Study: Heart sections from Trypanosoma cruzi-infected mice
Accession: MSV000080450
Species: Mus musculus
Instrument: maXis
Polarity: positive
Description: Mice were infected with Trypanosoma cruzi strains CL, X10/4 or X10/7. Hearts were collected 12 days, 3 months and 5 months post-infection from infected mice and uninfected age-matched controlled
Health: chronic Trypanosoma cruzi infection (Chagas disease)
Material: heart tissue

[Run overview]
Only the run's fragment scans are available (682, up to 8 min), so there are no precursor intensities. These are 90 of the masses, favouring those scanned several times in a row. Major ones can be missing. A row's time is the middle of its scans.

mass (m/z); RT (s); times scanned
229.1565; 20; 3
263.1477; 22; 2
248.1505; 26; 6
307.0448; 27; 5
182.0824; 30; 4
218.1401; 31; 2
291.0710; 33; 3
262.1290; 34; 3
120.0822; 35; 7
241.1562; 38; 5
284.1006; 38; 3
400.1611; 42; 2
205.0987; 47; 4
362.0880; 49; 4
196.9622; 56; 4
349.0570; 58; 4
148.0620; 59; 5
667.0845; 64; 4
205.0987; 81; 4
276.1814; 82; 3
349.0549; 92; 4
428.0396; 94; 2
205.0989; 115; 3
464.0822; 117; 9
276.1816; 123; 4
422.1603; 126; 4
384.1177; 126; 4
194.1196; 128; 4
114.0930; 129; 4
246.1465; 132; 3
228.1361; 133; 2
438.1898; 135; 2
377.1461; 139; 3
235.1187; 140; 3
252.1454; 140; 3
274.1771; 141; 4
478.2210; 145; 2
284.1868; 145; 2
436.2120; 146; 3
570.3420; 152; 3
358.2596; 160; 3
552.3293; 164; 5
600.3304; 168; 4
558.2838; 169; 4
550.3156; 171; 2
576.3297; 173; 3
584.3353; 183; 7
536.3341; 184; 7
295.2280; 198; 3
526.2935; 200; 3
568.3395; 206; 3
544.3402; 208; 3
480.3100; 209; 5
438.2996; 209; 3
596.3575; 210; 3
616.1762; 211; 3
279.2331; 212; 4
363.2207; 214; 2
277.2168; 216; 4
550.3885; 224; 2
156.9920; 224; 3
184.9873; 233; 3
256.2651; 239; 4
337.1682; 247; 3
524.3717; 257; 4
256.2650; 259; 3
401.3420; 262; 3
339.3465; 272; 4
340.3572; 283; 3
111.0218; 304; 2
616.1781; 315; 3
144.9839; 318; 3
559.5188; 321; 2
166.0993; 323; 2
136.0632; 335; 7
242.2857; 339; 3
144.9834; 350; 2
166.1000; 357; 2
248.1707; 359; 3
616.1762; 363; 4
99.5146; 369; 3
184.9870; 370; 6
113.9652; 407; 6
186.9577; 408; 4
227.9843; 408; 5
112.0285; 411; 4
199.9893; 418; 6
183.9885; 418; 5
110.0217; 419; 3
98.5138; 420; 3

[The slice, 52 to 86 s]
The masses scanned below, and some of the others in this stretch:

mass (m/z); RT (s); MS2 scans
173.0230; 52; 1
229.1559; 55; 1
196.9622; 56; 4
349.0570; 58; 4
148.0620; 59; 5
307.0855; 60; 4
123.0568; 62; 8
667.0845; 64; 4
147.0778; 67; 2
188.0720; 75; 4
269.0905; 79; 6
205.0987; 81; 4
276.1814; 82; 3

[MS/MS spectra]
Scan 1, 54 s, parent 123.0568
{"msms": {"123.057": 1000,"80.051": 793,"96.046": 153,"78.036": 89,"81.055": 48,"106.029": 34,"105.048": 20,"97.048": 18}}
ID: Losses from the precursor: HCN to 96.046, HNCO to 80.051, CH3NO to 78.036. Formula candidates: C6H7N2O+, score 0.88. If right, neutral C6H6N2O, [M+H]+. Under C6H7N2O+: assigned ions: 106.029 C6H4NO+, 96.046 C5H6NO+, 80.051 C5H6N+, 78.036 C5H4N+. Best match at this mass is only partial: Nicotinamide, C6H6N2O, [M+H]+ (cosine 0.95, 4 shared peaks).

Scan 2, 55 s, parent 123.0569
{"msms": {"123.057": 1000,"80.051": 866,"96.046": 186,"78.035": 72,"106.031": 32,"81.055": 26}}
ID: Likely Nicotinamide, NC(=O)c1cccnc1 (C6H6N2O, [M+H]+). A better scan would help confirm this. Confidence 0.80.
Ranked candidates for C6H6N2O [M+H]+:
Nicotinamide, NC(=O)c1cccnc1 (0.80)
not listed (0.20)
Annotated peaks:
123.057 C6H7N2O+ (precursor)
96.046 C5H6NO+
80.051 C5H6N+
78.035 C5H4N+

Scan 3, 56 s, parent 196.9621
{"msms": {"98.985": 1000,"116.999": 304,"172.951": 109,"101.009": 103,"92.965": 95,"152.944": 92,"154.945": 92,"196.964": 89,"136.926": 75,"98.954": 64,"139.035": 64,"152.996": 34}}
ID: Likely inorganic or metal-containing ion. Confidence 0.80.

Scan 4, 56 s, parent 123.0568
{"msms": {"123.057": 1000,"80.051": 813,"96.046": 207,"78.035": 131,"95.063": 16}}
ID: Best structure, with high confidence: Nicotinamide, NC(=O)c1cccnc1 (C6H6N2O, [M+H]+). Confidence 0.91. Class: Pyridines and derivatives.
Ranked candidates for C6H6N2O [M+H]+:
Nicotinamide, NC(=O)c1cccnc1 (0.91)
not listed (0.09)
Annotated peaks:
123.057 C6H7N2O+ (precursor)
96.046 C5H6NO+
80.051 C5H6N+
78.035 C5H4N+

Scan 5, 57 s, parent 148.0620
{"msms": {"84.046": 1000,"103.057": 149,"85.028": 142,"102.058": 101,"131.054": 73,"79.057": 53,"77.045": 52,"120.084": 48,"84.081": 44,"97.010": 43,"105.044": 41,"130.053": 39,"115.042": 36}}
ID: Likely glutamic acid, NC(CCC(=O)O)C(=O)O (C5H9NO4, [M+H]+). A better scan would help confirm this. Confidence 0.87.
Ranked candidates for C5H9NO4 [M+H]+:
glutamic acid, NC(CCC(=O)O)C(=O)O (0.87)
not listed (0.13)
Annotated peaks:
85.028 C4H5O2+
84.046 C4H6NO+

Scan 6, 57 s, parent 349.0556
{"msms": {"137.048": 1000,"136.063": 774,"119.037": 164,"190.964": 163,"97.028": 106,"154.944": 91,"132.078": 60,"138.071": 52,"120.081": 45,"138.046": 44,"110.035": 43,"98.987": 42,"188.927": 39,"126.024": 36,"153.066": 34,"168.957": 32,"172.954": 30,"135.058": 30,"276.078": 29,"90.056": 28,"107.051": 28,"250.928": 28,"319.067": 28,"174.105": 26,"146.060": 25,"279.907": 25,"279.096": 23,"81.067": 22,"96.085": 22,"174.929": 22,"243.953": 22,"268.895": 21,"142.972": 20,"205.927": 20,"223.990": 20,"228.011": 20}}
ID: [M+H]+ of C10H13N4O8P; best candidate, uncertain: Inosine-5'-monophosphate, O=c1nc[nH]c2c1ncn2C1OC(COP(=O)(O)O)C(O)C1O. Confidence 0.62. Class: Purine nucleotides.
Ranked candidates for C10H13N4O8P [M+H]+:
Inosine-5'-monophosphate, O=c1nc[nH]c2c1ncn2C1OC(COP(=O)(O)O)C(O)C1O (0.62)
not listed (0.38)
Annotated peaks:
132.078 C4H10N3O2+
120.081 C8H10N+
97.028 C5H5O2+

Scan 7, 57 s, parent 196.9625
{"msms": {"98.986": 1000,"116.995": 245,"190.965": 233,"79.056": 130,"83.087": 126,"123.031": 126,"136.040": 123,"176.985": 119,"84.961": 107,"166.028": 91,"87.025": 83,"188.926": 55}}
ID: Likely inorganic or metal-containing ion. Confidence 0.80.

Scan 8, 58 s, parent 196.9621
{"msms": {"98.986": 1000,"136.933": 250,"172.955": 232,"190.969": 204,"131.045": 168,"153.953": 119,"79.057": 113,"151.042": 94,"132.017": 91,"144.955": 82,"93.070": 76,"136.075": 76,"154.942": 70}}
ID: Likely inorganic or metal-containing ion. Confidence 0.80.

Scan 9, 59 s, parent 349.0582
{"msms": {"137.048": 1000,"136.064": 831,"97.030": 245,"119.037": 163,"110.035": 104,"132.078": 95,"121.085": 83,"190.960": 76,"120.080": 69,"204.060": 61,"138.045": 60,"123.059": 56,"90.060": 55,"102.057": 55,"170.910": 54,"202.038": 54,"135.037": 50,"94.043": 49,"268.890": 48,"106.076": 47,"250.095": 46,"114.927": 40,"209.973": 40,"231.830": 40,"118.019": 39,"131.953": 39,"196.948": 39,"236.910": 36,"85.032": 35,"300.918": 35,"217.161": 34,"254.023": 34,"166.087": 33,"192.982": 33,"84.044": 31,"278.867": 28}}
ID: [M+H]+ of C10H13N4O8P; best candidate, uncertain: Inosine-5'-monophosphate, O=c1nc[nH]c2c1ncn2C1OC(COP(=O)(O)O)C(O)C1O. Confidence 0.56.
Ranked candidates for C10H13N4O8P [M+H]+:
Inosine-5'-monophosphate, O=c1nc[nH]c2c1ncn2C1OC(COP(=O)(O)O)C(O)C1O (0.56)
inosine 3'-monophosphate, O=P(O)(O)OC1C(CO)OC(n2cnc3c(O)ncnc32)C1O (0.05)
O=P(O)(O)OCC1OC(n2cnc3nc(O)ncc32)C(O)C1O (0.04)
not listed (0.35)
Annotated peaks:
204.060 C6H10N3O5+
202.038 C6H9N3O3P+
120.080 C8H10N+
102.057 C4H8NO2+
97.030 C5H5O2+

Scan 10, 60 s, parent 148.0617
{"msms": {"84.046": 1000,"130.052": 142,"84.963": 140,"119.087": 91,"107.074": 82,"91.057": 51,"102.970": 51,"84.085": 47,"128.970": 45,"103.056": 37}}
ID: Likely formula C5H9NO4 ([M+H]+, ion C5H10NO4+). A better scan would help confirm this. Confidence 0.85.
Ranked candidates for C5H9NO4 [M+H]+:
glutamic acid, NC(CCC(=O)O)C(=O)O (0.30)
4-Hydroxyglutamate semialdehyde, NC(CC(O)C=O)C(=O)O (0.07)
not listed (0.63)
Annotated peaks:
130.052 C5H8NO3+
84.046 C4H6NO+

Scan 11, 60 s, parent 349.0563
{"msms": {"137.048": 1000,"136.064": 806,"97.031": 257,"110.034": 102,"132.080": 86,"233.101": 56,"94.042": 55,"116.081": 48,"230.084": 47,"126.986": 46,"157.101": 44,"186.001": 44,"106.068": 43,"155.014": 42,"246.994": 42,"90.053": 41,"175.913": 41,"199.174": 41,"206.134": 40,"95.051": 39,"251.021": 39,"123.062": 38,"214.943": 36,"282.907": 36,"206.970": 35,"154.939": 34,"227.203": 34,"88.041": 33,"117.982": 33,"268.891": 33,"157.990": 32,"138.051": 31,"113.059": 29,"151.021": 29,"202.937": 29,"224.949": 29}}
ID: [M+H]+ of C10H13N4O8P; probably Inosine-5'-monophosphate, O=c1nc[nH]c2c1ncn2C1OC(COP(=O)(O)O)C(O)C1O or a near isomer. Confidence 0.82.
Ranked candidates for C10H13N4O8P [M+H]+:
Inosine-5'-monophosphate, O=c1nc[nH]c2c1ncn2C1OC(COP(=O)(O)O)C(O)C1O (0.48)
Inosine 2'-phosphate, O=c1nc[nH]c2c1ncn2C1OC(CO)C(O)C1OP(=O)(O)O (0.05)
O=P(O)(O)OCC1OC(n2cnc3nc(O)ncc32)C(O)C1O (0.04)
inosine 3'-monophosphate, O=P(O)(O)OC1C(CO)OC(n2cnc3c(O)ncnc32)C1O (0.04)
not listed (0.39)
Annotated peaks:
132.080 C9H10N+
116.081 C4H10N3O+
110.034 C4H4N3O+

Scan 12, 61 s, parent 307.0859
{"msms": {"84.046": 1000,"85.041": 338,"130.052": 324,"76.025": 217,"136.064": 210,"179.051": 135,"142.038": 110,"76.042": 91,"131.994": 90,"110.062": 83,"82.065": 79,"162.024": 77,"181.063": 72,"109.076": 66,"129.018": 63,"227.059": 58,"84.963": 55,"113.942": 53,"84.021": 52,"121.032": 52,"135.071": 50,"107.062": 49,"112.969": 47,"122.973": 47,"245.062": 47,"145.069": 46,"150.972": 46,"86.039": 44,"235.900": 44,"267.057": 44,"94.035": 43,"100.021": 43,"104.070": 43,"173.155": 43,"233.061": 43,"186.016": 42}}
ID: Low-mass fragments fit 110.062 C6H8NO+, 85.041 C3H5N2O+. No confident formula. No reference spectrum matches.

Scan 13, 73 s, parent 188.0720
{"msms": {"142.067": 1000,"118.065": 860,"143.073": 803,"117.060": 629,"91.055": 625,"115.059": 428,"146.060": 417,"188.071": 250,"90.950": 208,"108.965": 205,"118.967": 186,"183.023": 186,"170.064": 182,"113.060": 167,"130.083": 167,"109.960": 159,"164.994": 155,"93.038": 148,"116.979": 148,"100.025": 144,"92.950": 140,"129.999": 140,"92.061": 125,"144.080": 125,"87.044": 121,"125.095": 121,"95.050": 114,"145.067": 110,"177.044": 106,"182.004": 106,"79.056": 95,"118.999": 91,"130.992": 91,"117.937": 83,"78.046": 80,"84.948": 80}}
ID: Composition C11H10NO2+; not identified further.

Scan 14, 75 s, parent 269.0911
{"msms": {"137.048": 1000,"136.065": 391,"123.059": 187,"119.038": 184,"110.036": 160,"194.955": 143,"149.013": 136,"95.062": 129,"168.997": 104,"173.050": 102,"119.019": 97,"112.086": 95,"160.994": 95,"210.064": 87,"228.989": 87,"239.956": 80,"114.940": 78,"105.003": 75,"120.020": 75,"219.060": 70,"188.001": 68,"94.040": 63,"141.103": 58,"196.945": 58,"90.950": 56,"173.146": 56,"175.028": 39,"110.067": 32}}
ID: Likely formula C10H12N4O5 ([M+H]+, ion C10H13N4O5+). Confidence 0.84. Class: Purine nucleosides.
Ranked candidates for C10H12N4O5 [M+H]+:
Allopurinol riboside, OCC1OC(n2ncc3c(O)ncnc32)C(O)C1O (0.26)
Inosine, O=c1nc[nH]c2c1ncn2C1OC(CO)C(O)C1O (0.10)
not listed (0.64)
Annotated peaks:
141.103 C7H13N2O+
112.086 C5H10N3+
95.062 C5H7N2+
94.040 C4H4N3+

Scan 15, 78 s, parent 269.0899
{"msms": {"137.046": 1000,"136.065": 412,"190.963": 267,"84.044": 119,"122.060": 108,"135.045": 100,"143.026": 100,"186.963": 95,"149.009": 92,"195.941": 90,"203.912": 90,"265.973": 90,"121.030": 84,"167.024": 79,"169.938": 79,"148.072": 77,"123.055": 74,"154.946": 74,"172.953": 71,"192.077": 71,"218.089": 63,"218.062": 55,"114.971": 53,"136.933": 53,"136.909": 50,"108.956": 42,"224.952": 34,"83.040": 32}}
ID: Tentative composition C10H13N4O5+. Confidence 0.66.
Ranked candidates for C10H12N4O5 [M+H]+:
Allopurinol riboside, OCC1OC(n2ncc3c(O)ncnc32)C(O)C1O (0.26)
Inosine, O=c1nc[nH]c2c1ncn2C1OC(CO)C(O)C1O (0.05)
not listed (0.69)
Annotated peaks:
192.077 C9H10N3O2+
148.072 C4H10N3O3+
137.046 C5H5N4O+
135.045 C8H7O2+
123.055 C6H7N2O+
122.060 C7H8NO+
121.030 C7H5O2+
84.044 C4H6NO+

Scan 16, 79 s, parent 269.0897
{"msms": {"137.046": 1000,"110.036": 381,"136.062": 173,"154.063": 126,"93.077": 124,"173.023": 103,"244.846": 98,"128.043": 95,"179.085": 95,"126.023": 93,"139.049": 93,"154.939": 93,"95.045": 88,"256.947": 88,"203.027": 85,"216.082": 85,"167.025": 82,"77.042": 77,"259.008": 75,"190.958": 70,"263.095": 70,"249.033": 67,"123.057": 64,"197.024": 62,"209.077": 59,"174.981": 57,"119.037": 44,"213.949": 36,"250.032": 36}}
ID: Likely formula C10H12N4O5 ([M+H]+, ion C10H13N4O5+). Confidence 0.90. Class: Purine nucleosides.
Ranked candidates for C10H12N4O5 [M+H]+:
Inosine, O=c1nc[nH]c2c1ncn2C1OC(CO)C(O)C1O (0.26)
Allopurinol riboside, OCC1OC(n2ncc3c(O)ncnc32)C(O)C1O (0.08)
O=c1[nH]cnc2c1ncn2C1CC(O)C(C(O)O)O1 (0.04)
not listed (0.62)
Annotated peaks:
137.046 C5H5N4O+
136.062 C4H10NO4+
123.057 C6H7N2O+

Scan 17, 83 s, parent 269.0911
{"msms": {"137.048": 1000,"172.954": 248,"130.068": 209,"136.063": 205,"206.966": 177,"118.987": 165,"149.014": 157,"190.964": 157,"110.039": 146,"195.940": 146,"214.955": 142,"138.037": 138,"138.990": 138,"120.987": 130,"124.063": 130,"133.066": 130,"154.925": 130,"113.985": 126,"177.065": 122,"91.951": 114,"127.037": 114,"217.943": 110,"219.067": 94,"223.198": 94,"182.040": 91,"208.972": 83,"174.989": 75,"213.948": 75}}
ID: Likely formula C10H12N4O5 ([M+H]+, ion C10H13N4O5+). A better scan would help confirm this. Confidence 0.84.
Ranked candidates for C10H12N4O5 [M+H]+:
Allopurinol riboside, OCC1OC(n2ncc3c(O)ncnc32)C(O)C1O (0.19)
Inosine, O=c1nc[nH]c2c1ncn2C1OC(CO)C(O)C1O (0.07)
not listed (0.74)
Annotated peaks:
177.065 C9H9N2O2+

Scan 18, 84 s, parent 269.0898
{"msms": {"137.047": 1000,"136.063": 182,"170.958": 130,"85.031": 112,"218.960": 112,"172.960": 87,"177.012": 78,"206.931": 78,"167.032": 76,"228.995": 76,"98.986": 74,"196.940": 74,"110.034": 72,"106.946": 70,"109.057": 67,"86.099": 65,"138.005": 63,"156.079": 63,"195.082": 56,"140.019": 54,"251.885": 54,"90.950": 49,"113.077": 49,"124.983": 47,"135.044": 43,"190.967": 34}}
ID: [M+H]+ of C10H12N4O5; best candidate, uncertain: Allopurinol riboside, OCC1OC(n2ncc3c(O)ncnc32)C(O)C1O. Confidence 0.56.
Ranked candidates for C10H12N4O5 [M+H]+:
Allopurinol riboside, OCC1OC(n2ncc3c(O)ncnc32)C(O)C1O (0.56)
Inosine, O=c1nc[nH]c2c1ncn2C1OC(CO)C(O)C1O (0.06)
not listed (0.38)
Annotated peaks:
135.044 C8H7O2+
110.034 C4H4N3O+

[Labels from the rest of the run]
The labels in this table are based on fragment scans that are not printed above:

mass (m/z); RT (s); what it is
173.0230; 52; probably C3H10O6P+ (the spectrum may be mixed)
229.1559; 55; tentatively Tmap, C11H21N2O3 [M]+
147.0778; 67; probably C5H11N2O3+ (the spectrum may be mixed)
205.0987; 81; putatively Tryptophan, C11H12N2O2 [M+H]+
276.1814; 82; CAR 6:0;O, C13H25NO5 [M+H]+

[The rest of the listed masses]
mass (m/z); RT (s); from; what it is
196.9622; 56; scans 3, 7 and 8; probably an inorganic or metal-containing ion
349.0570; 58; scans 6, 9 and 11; likely Inosine-5'-monophosphate or an isomer, C10H13N4O8P [M+H]+
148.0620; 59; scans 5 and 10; likely glutamic acid, C5H9NO4 [M+H]+
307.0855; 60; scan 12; unknown
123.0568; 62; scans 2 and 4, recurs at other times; likely Nicotinamide, C6H6N2O [M+H]+ (perhaps background, or a peak's tail)
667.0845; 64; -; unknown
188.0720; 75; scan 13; probably C11H10NO2+
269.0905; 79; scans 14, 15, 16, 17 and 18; tentatively Allopurinol riboside, C10H12N4O5 [M+H]+